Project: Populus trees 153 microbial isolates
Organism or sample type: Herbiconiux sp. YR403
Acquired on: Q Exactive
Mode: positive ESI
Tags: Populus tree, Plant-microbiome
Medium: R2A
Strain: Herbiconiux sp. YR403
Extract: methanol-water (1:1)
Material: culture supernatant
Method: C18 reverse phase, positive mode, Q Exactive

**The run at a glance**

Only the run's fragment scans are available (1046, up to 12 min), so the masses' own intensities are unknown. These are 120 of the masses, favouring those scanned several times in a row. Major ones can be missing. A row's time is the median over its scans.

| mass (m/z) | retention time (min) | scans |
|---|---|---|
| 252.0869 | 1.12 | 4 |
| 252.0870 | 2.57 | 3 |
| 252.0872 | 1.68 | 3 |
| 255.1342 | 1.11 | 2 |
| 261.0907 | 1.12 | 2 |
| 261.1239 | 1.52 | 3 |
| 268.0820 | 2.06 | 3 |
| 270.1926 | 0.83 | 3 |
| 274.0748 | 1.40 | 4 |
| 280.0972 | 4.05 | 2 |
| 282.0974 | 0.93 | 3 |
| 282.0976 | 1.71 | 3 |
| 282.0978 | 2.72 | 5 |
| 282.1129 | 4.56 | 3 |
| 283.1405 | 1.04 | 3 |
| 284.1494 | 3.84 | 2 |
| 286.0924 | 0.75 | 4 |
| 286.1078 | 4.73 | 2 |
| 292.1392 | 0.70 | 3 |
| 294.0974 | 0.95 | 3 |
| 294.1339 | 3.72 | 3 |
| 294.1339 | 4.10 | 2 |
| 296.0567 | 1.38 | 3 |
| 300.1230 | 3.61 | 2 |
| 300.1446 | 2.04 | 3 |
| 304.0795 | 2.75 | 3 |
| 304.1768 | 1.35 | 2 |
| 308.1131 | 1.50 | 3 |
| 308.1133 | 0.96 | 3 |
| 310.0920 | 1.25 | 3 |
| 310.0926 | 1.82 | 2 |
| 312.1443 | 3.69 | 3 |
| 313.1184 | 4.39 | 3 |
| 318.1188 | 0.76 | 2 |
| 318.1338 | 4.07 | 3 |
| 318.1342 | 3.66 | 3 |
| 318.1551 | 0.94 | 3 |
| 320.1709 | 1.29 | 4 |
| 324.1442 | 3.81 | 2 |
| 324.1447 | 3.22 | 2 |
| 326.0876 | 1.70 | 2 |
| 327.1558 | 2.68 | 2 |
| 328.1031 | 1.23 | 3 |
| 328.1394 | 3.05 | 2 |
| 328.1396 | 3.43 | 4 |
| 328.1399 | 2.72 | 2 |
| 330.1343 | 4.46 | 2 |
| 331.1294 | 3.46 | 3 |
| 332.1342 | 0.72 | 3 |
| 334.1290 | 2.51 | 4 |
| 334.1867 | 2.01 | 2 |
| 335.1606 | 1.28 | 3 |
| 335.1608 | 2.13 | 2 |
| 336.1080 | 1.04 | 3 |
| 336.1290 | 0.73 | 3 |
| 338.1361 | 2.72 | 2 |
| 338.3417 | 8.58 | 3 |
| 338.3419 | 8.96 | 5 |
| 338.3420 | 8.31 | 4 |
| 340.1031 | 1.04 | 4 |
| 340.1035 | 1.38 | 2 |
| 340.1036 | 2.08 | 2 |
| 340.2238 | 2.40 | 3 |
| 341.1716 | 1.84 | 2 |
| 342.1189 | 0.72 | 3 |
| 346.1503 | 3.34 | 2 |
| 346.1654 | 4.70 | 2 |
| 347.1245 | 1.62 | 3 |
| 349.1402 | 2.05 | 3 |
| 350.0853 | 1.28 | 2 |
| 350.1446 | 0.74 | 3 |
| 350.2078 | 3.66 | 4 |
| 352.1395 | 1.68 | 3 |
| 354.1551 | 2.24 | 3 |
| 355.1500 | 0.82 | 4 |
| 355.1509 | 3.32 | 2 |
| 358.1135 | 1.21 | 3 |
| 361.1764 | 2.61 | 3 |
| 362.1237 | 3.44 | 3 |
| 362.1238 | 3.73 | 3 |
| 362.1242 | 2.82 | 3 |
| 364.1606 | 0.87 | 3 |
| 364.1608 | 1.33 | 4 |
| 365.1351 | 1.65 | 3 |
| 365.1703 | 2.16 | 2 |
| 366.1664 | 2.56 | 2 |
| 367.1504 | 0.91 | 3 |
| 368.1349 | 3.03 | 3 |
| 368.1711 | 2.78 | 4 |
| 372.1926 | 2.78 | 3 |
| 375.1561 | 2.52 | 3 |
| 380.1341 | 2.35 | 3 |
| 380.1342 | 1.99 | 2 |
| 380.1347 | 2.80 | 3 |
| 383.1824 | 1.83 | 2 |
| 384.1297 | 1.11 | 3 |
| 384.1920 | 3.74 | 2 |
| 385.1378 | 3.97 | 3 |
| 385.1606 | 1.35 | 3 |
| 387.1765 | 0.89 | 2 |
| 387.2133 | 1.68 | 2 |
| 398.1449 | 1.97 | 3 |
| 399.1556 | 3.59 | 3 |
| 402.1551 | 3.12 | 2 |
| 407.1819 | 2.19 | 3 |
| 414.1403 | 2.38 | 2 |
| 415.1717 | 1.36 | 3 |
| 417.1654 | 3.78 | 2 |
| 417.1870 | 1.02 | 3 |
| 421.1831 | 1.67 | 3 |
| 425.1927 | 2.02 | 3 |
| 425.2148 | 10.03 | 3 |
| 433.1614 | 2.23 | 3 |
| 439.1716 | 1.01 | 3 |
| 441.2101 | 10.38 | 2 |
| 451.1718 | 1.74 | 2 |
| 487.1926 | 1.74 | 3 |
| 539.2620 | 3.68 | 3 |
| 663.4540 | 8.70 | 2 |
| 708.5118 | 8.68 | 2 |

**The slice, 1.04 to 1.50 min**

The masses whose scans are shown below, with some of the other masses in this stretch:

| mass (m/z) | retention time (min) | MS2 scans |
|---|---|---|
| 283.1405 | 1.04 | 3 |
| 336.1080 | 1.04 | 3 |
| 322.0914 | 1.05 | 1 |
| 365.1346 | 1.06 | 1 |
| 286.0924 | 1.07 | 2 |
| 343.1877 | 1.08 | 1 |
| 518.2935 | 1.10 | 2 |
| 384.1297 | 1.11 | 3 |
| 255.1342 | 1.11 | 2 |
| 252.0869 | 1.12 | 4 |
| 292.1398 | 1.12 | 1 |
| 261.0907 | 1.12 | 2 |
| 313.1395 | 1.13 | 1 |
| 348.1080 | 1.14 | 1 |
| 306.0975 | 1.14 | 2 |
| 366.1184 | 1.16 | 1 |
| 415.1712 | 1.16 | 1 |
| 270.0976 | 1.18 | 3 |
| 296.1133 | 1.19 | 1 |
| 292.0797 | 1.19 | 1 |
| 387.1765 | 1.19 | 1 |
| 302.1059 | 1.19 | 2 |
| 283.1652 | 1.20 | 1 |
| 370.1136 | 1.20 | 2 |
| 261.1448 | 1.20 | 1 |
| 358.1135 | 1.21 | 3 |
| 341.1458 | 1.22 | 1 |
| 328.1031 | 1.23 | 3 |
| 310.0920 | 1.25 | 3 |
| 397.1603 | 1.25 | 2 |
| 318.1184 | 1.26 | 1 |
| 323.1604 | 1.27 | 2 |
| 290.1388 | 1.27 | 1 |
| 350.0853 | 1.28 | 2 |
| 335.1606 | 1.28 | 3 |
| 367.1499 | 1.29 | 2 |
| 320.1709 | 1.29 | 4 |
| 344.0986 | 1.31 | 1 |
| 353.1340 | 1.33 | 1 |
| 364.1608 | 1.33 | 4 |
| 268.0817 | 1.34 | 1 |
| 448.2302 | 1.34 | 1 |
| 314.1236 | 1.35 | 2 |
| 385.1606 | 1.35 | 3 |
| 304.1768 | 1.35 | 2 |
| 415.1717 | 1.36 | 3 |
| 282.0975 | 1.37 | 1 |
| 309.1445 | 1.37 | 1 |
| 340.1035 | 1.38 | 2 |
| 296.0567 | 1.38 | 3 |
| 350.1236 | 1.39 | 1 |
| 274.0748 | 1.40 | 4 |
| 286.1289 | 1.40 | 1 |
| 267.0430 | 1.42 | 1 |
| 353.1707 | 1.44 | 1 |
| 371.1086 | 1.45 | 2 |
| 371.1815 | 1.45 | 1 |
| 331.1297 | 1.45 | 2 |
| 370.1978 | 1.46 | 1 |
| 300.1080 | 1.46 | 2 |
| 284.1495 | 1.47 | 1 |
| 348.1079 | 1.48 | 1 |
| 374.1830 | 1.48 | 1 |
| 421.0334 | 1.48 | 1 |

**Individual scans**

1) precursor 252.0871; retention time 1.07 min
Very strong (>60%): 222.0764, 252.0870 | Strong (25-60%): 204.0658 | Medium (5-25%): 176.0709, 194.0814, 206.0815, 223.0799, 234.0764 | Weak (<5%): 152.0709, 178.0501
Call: Ion formula C12H14NO5+; adduct and structure open.
Peaks: 176.0709: C10H10NO2+ (C2H4O3 lost); 178.0501: C9H8NO3+ (C3H6O2 lost); 194.0814: C10H12NO3+ (C2H2O2 lost); 204.0658: C11H10NO3+ (CH4O2 lost); 206.0815: C11H12NO3+ (CH2O2 lost); 222.0764: C11H12NO4+ (CH2O lost); 234.0764: C12H12NO4+ (H2O lost); 252.0870: precursor

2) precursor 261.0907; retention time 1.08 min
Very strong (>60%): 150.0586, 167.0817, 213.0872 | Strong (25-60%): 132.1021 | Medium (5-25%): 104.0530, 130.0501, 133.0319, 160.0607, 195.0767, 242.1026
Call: Ion formula C10H17N2O4S+; adduct and structure open. Likely class: Carboxylic acids and derivatives.
Peaks: 104.0530: C4H10NS+; 130.0501: C5H8NO3+; 132.1021: C6H14NO2+; 133.0319: C5H9O2S+; 150.0586: C5H12NO2S+; 160.0607: C6H10NO4+; 167.0817: C8H11N2O2+ (C2H6O2S lost); 195.0767: C9H11N2O3+; 213.0872: C9H13N2O4+ (CH4S lost)

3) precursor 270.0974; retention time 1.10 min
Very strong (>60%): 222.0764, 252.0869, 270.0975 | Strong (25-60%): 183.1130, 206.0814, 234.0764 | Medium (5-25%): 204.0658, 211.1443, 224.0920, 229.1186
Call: Ion formula C12H16NO6+; adduct and structure open.
Peaks: 204.0658: C11H10NO3+; 206.0814: C11H12NO3+ (CH2O2 + H2O lost); 222.0764: C11H12NO4+ (CH4O2 lost); 224.0920: C11H14NO4+ (CH2O2 lost); 234.0764: C12H12NO4+ (2 H2O lost); 252.0869: C12H14NO5+ (H2O lost); 270.0975: precursor

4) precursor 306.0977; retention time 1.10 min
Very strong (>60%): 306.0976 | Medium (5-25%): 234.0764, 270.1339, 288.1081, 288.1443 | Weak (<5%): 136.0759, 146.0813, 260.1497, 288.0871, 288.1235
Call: Precursor loses H2O to 288.0871. Low-mass fragments fit 136.0759 C8H10NO+. Often a marker: 136.0759 (tyrosine immonium); isomers are possible.

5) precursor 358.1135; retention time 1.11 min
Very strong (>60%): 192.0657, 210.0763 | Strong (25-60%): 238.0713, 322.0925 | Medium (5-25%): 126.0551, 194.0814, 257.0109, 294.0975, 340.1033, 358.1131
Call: C15H20NO9+; most likely C15H19NO9 as [M+H]+. No structure assigned.
Peaks: 192.0657: C10H10NO3+; 194.0814: C10H12NO3+; 210.0763: C10H12NO4+; 238.0713: C11H12NO5+; 294.0975: C14H16NO6+ (CH2O2 + H2O lost); 322.0925: C15H16NO7+ (2 H2O lost); 340.1033: C15H18NO8+ (H2O lost); 358.1131: precursor

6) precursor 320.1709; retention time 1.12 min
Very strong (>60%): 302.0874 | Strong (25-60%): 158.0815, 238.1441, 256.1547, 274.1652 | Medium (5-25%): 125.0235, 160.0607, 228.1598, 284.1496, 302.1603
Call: Tentative composition C14H26NO7+.
Peaks: 125.0235: C6H5O3+; 158.0815: C7H12NO3+; 160.0607: C6H10NO4+; 228.1598: C12H22NO3+ (C2H4O4 lost); 238.1441: C13H20NO3+; 256.1547: C13H22NO4+ (CH2O2 + H2O lost); 274.1652: C13H24NO5+ (CH2O2 lost); 284.1496: C14H22NO5+ (2 H2O lost); 302.1603: C14H24NO6+ (H2O lost)

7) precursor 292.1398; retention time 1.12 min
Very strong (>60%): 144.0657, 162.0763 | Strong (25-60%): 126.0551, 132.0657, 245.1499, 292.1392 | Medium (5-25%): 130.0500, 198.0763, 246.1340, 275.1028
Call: C12H22NO7+; most likely C12H21NO7 as [M+H]+. No structure assigned.
Chance of each structure for C12H21NO7 [M+H]+: CC(C)(CO)C(O)C(=O)NCC(CCC(=O)O)C(=O)O, p=0.19; something else, p=0.81
Peaks: 130.0500: C5H8NO3+; 132.0657: C5H10NO3+; 144.0657: C6H10NO3+; 162.0763: C6H12NO4+; 198.0763: C9H12NO4+; 246.1340: C11H20NO5+ (CH2O2 lost); 292.1392: precursor

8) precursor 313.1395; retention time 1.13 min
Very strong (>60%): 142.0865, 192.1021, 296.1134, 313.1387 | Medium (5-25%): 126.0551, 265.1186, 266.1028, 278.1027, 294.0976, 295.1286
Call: Ion formula C14H21N2O6+; adduct and structure open.
Peaks: 142.0865: C7H12NO2+; 192.1021: C11H14NO2+; 265.1186: C13H17N2O4+ (CH4O2 lost); 266.1028: C13H16NO5+ (CH5NO lost); 278.1027: C14H16NO5+ (H2O + NH3 lost); 295.1286: C14H19N2O5+ (H2O lost); 296.1134: C14H18NO6+ (NH3 lost); 313.1387: precursor

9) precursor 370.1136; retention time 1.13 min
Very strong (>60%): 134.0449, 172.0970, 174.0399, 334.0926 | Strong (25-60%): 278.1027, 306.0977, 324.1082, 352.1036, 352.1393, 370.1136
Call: C16H20NO9+; most likely C16H19NO9 as [M+H]+. No structure assigned.
Peaks: 134.0449: C4H8NO4+; 172.0970: C8H14NO3+; 174.0399: C6H8NO5+; 278.1027: C14H16NO5+ (C2H4O4 lost); 306.0977: C15H16NO6+ (CH2O2 + H2O lost); 324.1082: C15H18NO7+ (CH2O2 lost); 334.0926: C16H16NO7+ (2 H2O lost); 352.1036: C16H18NO8+ (H2O lost); 370.1136: precursor

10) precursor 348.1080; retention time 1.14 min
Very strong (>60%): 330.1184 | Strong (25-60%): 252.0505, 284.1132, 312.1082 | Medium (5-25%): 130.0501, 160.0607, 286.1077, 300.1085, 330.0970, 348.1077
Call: Tentative composition C17H18NO7+.

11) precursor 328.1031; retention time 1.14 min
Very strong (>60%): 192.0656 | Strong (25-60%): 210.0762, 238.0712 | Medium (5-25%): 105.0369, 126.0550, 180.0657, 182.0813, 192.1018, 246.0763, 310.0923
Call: C14H18NO8+; most likely C14H17NO8 as [M+H]+. No structure assigned.
Peaks: 180.0657: C9H10NO3+; 182.0813: C9H12NO3+; 192.0656: C10H10NO3+; 192.1018: C11H14NO2+; 210.0762: C10H12NO4+; 238.0712: C11H12NO5+ (C3H6O3 lost); 246.0763: C13H12NO4+; 310.0923: C14H16NO7+ (H2O lost)

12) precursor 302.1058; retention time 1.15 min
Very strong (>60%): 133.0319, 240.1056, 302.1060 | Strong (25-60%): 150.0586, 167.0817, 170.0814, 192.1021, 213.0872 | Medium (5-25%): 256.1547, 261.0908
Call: Low-mass fragments fit 170.0814 C8H12NO3+.

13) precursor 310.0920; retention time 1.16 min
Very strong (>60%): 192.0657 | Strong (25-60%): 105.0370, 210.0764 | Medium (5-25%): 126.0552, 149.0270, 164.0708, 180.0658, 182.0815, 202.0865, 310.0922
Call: Elutes with scan 11, and together they fit one molecule, C14H17NO8, as [M+H]+ there and [M+H-H2O]+ here. That would make the ion C14H16NO7+.
Peaks: 164.0708: C9H10NO2+; 180.0658: C9H10NO3+; 182.0815: C9H12NO3+; 192.0657: C10H10NO3+; 202.0865: C12H12NO2+; 210.0764: C10H12NO4+; 310.0922: precursor

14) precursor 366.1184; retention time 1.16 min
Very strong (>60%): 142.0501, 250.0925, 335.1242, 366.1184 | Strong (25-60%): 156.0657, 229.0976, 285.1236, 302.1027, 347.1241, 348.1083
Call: Tentative composition C17H20NO8+.
Peaks: 142.0501: C6H8NO3+; 156.0657: C7H10NO3+; 250.0925: C9H16NO7+; 302.1027: C16H16NO5+ (CH2O2 + H2O lost); 348.1083: C17H18NO7+ (H2O lost); 366.1184: precursor

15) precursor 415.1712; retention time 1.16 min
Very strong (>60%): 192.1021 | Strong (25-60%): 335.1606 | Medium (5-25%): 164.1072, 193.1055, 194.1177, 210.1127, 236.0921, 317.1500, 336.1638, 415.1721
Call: C18H27N2O9+; most likely C18H26N2O9 as [M+H]+. No structure assigned.
Peaks: 164.1072: C10H14NO+; 192.1021: C11H14NO2+; 194.1177: C11H16NO2+; 210.1127: C11H16NO3+; 236.0921: C12H14NO4+; 317.1500: C17H21N2O4+; 335.1606: C17H23N2O5+ (CH4O4 lost); 415.1721: precursor

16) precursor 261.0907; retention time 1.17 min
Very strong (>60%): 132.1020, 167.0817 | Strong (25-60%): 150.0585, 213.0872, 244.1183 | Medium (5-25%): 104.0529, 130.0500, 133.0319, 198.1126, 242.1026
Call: C10H17N2O4S+; most likely C10H16N2O4S as [M+H]+. No structure assigned. Likely class: Carboxylic acids and derivatives.
Peaks: 104.0529: C4H10NS+; 130.0500: C5H8NO3+; 132.1020: C6H14NO2+; 133.0319: C5H9O2S+; 150.0585: C5H12NO2S+; 167.0817: C8H11N2O2+ (C2H6O2S lost); 198.1126: C10H16NO3+ (HNOS lost); 213.0872: C9H13N2O4+ (CH4S lost)

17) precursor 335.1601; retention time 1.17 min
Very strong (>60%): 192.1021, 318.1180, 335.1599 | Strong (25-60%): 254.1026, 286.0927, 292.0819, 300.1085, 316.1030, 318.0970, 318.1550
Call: Tentative composition C17H23N2O5+. May be an in-source fragment.
Peaks: 192.1021: C11H14NO2+; 254.1026: C12H16NO5+ (C5H7N lost); 335.1599: precursor

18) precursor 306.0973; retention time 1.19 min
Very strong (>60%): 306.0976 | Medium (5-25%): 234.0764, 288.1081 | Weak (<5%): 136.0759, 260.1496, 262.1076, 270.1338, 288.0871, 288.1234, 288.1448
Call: Precursor loses H2O to 288.0871, CO2 to 262.1076. Low-mass fragments fit 136.0759 C8H10NO+. Often a marker: 136.0759 (tyrosine immonium); isomers are possible.

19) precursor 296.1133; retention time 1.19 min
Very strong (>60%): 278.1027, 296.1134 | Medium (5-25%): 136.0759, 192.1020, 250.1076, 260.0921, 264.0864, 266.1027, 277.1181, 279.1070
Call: Ion formula C14H18NO6+; adduct and structure open.
Peaks: 136.0759: C8H10NO+; 192.1020: C11H14NO2+; 250.1076: C13H16NO4+ (CH2O2 lost); 260.0921: C14H14NO4+ (2 H2O lost); 264.0864: C13H14NO5+ (CH4O lost); 266.1027: C13H16NO5+ (CH2O lost); 278.1027: C14H16NO5+ (H2O lost); 296.1134: precursor

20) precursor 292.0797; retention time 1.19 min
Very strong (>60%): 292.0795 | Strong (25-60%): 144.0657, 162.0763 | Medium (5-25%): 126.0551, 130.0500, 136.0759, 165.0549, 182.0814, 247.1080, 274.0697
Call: C12H15NNaO6+; most likely C12H15NO6 as [M+Na]+. No structure assigned. This ion alone may not settle the call.
Peaks: 130.0500: C5H8NO3+; 136.0759: C8H10NO+; 144.0657: C6H10NO3+; 162.0763: C6H12NO4+; 165.0549: C9H9O3+; 182.0814: C9H12NO3+; 274.0697: C12H13NNaO5+ (H2O lost); 292.0795: precursor

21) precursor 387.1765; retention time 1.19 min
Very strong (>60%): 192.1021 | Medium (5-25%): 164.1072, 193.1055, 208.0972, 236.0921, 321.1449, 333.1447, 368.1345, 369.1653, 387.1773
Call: Precursor loses 3 H2O to 333.1447. Tentative formulas, best first: C17H27N2O8+, score 0.79. If right, neutral C17H26N2O8, [M+H]+. Assuming C17H27N2O8+: assigned ions: 369.1653 C17H25N2O7+, 333.1447 C17H21N2O5+, 321.1449 C16H21N2O5+, 236.0921 C12H14NO4+, 208.0972 C11H14NO3+, 192.1021 C11H14NO2+, 164.1072 C10H14NO+.

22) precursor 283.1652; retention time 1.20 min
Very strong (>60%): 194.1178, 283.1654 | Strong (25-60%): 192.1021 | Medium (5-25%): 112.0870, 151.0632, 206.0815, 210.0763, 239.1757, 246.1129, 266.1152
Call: Precursor loses CO2 to 239.1757, C3H9NO2 to 192.1021. Low-mass fragments fit 112.0870 C5H10N3+. Tentative formulas, best first: C14H23N2O4+, score 0.49.

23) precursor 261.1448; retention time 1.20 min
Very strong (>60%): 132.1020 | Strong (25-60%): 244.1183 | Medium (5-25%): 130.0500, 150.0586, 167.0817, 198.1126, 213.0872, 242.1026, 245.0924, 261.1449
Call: Likely gamma-Glutamylleucine, CC(C)CC(NC(=O)CCC(N)C(=O)O)C(=O)O or a close isomer (C11H20N2O5, [M+H]+). Likely class: Carboxylic acids and derivatives.
Chance of each structure for C11H20N2O5 [M+H]+: gamma-Glutamylleucine, CC(C)CC(NC(=O)CCC(N)C(=O)O)C(=O)O, p=0.28; gamma-Glu-Ile, CCC(C)C(NC(=O)CCC(N)C(=O)O)C(=O)O, p=0.09; something else, p=0.63
Peaks: 130.0500: C5H8NO3+; 132.1020: C6H14NO2+; 167.0817: C8H11N2O2+; 198.1126: C10H16NO3+ (CH5NO2 lost); 213.0872: C9H13N2O4+; 244.1183: C11H18NO5+ (NH3 lost); 261.1449: precursor

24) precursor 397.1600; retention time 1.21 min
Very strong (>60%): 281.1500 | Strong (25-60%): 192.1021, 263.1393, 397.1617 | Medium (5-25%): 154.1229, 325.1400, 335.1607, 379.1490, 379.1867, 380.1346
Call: Ion formula C18H25N2O8+; adduct and structure open.
Peaks: 154.1229: C9H16NO+; 192.1021: C11H14NO2+; 263.1393: C14H19N2O3+; 281.1500: C14H21N2O4+; 325.1400: C15H21N2O6+ (C3H4O2 lost); 335.1607: C17H23N2O5+ (CH2O3 lost); 379.1490: C18H23N2O7+ (H2O lost); 380.1346: C18H22NO8+ (NH3 lost); 397.1617: precursor

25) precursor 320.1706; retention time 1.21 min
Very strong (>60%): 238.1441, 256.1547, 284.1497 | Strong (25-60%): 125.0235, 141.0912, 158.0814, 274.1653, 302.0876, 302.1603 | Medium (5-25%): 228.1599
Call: C14H26NO7+; most likely C14H25NO7 as [M+H]+. No structure assigned.
Peaks: 125.0235: C6H5O3+; 141.0912: C8H13O2+; 158.0814: C7H12NO3+; 228.1599: C12H22NO3+ (C2H4O4 lost); 238.1441: C13H20NO3+; 256.1547: C13H22NO4+ (CH2O2 + H2O lost); 274.1653: C13H24NO5+ (CH2O2 lost); 284.1497: C14H22NO5+ (2 H2O lost); 302.1603: C14H24NO6+ (H2O lost)

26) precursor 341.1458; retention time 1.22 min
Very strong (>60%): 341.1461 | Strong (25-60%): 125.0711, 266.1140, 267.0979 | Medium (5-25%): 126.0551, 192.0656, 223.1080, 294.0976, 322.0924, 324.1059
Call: Tentative composition C14H21N4O6+.
Peaks: 125.0711: C6H9N2O+; 192.0656: C10H10NO3+; 223.1080: C11H15N2O3+; 266.1140: C12H16N3O4+ (C2H5NO2 lost); 267.0979: C12H15N2O5+ (C2H6N2O lost); 341.1461: precursor

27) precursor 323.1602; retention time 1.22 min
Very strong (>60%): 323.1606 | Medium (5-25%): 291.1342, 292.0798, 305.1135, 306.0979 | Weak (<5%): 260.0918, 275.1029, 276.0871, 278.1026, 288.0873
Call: Precursor loses CH4O to 291.1342, C2H7N to 278.1026.

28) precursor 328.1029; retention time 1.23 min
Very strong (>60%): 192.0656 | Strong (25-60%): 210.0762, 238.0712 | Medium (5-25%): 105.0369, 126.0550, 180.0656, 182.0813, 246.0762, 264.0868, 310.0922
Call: C14H18NO8+; most likely C14H17NO8 as [M+H]+. No structure assigned.
Peaks: 180.0656: C9H10NO3+; 182.0813: C9H12NO3+; 192.0656: C10H10NO3+; 210.0762: C10H12NO4+; 238.0712: C11H12NO5+ (C3H6O3 lost); 246.0762: C13H12NO4+; 264.0868: C13H14NO5+ (CH2O2 + H2O lost); 310.0922: C14H16NO7+ (H2O lost)

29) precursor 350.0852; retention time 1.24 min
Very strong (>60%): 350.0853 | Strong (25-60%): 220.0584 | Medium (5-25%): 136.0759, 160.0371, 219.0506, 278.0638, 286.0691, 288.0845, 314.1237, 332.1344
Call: Elutes with scan 11, and the two masses fit one molecule, C14H17NO8, as [M+H]+ there and [M+Na]+ here. So this ion is probably C14H17NNaO8+.
Peaks: 136.0759: C8H10NO+; 160.0371: C7H7NNaO2+; 219.0506: C8H11O7+; 220.0584: C9H11NNaO4+; 278.0638: C11H13NNaO6+ (C3H4O2 lost); 286.0691: C13H13NNaO5+ (CH2O2 + H2O lost); 288.0845: C13H15NNaO5+ (CH2O3 lost); 350.0853: precursor

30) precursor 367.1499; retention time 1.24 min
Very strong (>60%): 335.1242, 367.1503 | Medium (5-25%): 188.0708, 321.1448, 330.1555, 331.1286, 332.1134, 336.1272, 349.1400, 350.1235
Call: C17H23N2O7+; most likely C17H22N2O7 as [M+H]+. No structure assigned.
Peaks: 188.0708: C11H10NO2+; 321.1448: C16H21N2O5+ (CH2O2 lost); 331.1286: C17H19N2O5+ (2 H2O lost); 332.1134: C17H18NO6+ (H2O + NH3 lost); 335.1242: C16H19N2O6+ (CH4O lost); 349.1400: C17H21N2O6+ (H2O lost); 350.1235: C17H20NO7+ (NH3 lost); 367.1503: precursor

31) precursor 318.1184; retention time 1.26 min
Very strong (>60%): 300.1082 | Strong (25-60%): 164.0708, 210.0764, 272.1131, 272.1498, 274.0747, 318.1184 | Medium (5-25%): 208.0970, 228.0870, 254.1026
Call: Ion formula C13H20NO8+; adduct and structure open. Likely class: Carboxylic acids and derivatives.
Peaks: 164.0708: C9H10NO2+; 208.0970: C11H14NO3+; 210.0764: C10H12NO4+; 228.0870: C10H14NO5+ (C3H6O3 lost); 254.1026: C12H16NO5+ (CH2O2 + H2O lost); 272.1131: C12H18NO6+ (CH2O2 lost); 300.1082: C13H18NO7+ (H2O lost); 318.1184: precursor

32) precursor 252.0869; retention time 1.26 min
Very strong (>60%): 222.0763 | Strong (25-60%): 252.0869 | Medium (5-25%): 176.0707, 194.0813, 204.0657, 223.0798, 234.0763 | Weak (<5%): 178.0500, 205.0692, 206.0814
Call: Ion formula C12H14NO5+; adduct and structure open.
Peaks: 176.0707: C10H10NO2+ (C2H4O3 lost); 194.0813: C10H12NO3+ (C2H2O2 lost); 204.0657: C11H10NO3+ (CH4O2 lost); 222.0763: C11H12NO4+ (CH2O lost); 234.0763: C12H12NO4+ (H2O lost); 252.0869: precursor

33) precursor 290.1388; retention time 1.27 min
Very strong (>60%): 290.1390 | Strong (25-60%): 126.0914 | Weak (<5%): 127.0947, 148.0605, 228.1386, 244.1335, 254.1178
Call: C16H20NO4+; most likely C16H19NO4 as [M+H]+. No structure assigned.
Peaks: 126.0914: C7H12NO+; 228.1386: C15H18NO+ (CH2O3 lost); 244.1335: C15H18NO2+ (CH2O2 lost); 290.1390: precursor

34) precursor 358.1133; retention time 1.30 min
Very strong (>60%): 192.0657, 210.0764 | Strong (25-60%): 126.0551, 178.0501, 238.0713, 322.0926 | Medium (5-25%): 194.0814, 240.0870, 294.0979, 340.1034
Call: C15H20NO9+; most likely C15H19NO9 as [M+H]+. No structure assigned.
Peaks: 178.0501: C9H8NO3+; 192.0657: C10H10NO3+; 194.0814: C10H12NO3+; 210.0764: C10H12NO4+; 238.0713: C11H12NO5+; 240.0870: C11H14NO5+; 294.0979: C14H16NO6+ (CH2O2 + H2O lost); 322.0926: C15H16NO7+ (2 H2O lost); 340.1034: C15H18NO8+ (H2O lost)

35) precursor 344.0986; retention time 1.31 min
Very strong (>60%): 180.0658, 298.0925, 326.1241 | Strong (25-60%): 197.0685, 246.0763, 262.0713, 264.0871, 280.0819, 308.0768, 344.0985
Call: C14H18NO9+; most likely C14H17NO9 as [M+H]+. No structure assigned.
Peaks: 180.0658: C9H10NO3+; 197.0685: C9H11NO4+•; 246.0763: C13H12NO4+; 262.0713: C13H12NO5+; 264.0871: C13H14NO5+ (CH4O4 lost); 280.0819: C13H14NO6+ (CH2O2 + H2O lost); 298.0925: C13H16NO7+ (CH2O2 lost); 308.0768: C14H14NO7+ (2 H2O lost); 344.0985: precursor

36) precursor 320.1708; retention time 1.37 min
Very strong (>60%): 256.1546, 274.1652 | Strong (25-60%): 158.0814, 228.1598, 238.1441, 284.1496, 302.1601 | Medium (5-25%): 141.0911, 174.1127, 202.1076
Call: C14H26NO7+; most likely C14H25NO7 as [M+H]+. No structure assigned.
Peaks: 141.0911: C8H13O2+; 158.0814: C7H12NO3+; 174.1127: C8H16NO3+; 202.1076: C9H16NO4+; 228.1598: C12H22NO3+ (C2H4O4 lost); 238.1441: C13H20NO3+; 256.1546: C13H22NO4+ (CH2O2 + H2O lost); 274.1652: C13H24NO5+ (CH2O2 lost); 284.1496: C14H22NO5+ (2 H2O lost); 302.1601: C14H24NO6+ (H2O lost)

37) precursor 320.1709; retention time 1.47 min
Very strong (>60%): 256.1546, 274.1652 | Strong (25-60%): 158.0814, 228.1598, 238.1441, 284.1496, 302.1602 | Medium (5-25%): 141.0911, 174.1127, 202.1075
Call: C14H26NO7+; most likely C14H25NO7 as [M+H]+. No structure assigned.
Peaks: 141.0911: C8H13O2+; 158.0814: C7H12NO3+; 174.1127: C8H16NO3+; 202.1075: C9H16NO4+; 228.1598: C12H22NO3+ (C2H4O4 lost); 238.1441: C13H20NO3+; 256.1546: C13H22NO4+ (CH2O2 + H2O lost); 274.1652: C13H24NO5+ (CH2O2 lost); 284.1496: C14H22NO5+ (2 H2O lost); 302.1602: C14H24NO6+ (H2O lost)

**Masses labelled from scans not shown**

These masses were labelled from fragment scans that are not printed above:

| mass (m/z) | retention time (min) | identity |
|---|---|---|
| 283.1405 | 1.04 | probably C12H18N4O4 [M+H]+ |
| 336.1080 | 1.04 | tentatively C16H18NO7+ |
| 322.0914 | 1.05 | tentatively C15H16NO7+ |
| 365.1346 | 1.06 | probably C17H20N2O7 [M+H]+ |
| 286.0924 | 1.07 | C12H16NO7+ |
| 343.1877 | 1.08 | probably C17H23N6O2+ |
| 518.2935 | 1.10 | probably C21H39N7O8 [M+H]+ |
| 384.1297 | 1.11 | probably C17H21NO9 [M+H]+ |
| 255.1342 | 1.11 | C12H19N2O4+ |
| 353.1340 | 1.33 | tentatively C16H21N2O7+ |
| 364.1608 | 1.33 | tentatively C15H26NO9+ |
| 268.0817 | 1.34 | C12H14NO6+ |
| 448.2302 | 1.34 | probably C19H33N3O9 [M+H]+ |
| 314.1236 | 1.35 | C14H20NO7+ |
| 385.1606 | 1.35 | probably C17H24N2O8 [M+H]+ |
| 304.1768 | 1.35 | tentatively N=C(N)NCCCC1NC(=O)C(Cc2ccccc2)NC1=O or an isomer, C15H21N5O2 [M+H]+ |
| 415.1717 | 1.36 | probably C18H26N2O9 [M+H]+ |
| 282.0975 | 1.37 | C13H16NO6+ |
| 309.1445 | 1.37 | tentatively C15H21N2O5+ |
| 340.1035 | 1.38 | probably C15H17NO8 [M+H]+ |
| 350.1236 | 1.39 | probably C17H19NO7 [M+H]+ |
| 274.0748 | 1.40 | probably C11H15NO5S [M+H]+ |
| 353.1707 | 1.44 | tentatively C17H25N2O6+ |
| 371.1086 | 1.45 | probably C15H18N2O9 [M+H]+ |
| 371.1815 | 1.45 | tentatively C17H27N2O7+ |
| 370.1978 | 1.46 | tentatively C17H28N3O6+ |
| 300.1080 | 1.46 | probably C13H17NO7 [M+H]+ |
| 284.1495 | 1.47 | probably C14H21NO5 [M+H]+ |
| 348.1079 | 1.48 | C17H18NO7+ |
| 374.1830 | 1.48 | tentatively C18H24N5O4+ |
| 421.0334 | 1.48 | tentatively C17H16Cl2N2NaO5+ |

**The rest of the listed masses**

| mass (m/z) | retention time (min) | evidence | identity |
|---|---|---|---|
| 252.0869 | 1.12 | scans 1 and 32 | C12H14NO5+ |
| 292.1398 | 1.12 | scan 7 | probably C12H21NO7 [M+H]+ |
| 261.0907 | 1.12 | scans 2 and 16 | probably C10H16N2O4S [M+H]+ |
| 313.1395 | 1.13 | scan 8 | C14H21N2O6+ |
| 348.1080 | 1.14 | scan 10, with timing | probably [M+H-NH3]+ of the molecule that gives 365.1346 (C17H20N2O7) |
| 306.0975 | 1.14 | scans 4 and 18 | no label |
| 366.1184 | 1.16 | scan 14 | tentatively C17H20NO8+ |
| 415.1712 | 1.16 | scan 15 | probably C18H26N2O9 [M+H]+ |
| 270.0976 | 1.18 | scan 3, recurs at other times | C12H16NO6+ (perhaps background, or a peak's tail) |
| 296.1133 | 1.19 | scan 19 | C14H18NO6+ |
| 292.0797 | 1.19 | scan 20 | probably C12H15NO6 [M+Na]+ |
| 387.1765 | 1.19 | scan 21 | no label |
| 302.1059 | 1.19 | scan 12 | no label |
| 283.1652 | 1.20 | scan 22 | no label |
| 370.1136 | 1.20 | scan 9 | probably C16H19NO9 [M+H]+ |
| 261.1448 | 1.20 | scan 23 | likely gamma-Glutamylleucine or an isomer, C11H20N2O5 [M+H]+ |
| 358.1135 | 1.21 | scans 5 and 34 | probably C15H19NO9 [M+H]+ |
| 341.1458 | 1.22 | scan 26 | tentatively C14H21N4O6+ |
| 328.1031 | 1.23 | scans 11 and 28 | probably C14H17NO8 [M+H]+ |
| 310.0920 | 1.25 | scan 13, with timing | probably [M+H-H2O]+ of the molecule that gives 328.1031 (C14H17NO8) |
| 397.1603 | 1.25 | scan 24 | C18H25N2O8+ |
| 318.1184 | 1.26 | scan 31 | C13H20NO8+ |
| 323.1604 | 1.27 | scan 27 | no label |
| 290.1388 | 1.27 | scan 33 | probably C16H19NO4 [M+H]+ |
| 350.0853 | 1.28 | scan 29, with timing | probably [M+Na]+ of the molecule that gives 328.1031 (C14H17NO8) |
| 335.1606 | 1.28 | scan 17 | tentatively C17H23N2O5+ |
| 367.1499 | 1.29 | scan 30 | probably C17H22N2O7 [M+H]+ |
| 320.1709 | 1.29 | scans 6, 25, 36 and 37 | probably C14H25NO7 [M+H]+ |
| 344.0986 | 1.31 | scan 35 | probably C14H17NO9 [M+H]+ |
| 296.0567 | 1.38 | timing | probably [M+Na]+ of the molecule that gives 274.0748 (C11H15NO5S) |
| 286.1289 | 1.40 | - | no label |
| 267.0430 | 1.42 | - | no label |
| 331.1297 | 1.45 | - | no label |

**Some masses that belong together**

- At 1.06 min, 2 masses probably come from one molecule, C17H20N2O7: 365.1346 [M+H]+ and 348.1080 [M+H-NH3]+.
- At 1.23 min, 3 masses probably come from one molecule, C14H17NO8: 328.1031 [M+H]+, 350.0853 [M+Na]+ and 310.0920 [M+H-H2O]+.
- At 1.40 min, 2 masses probably come from one molecule, C11H15NO5S: 274.0748 [M+H]+ and 296.0567 [M+Na]+.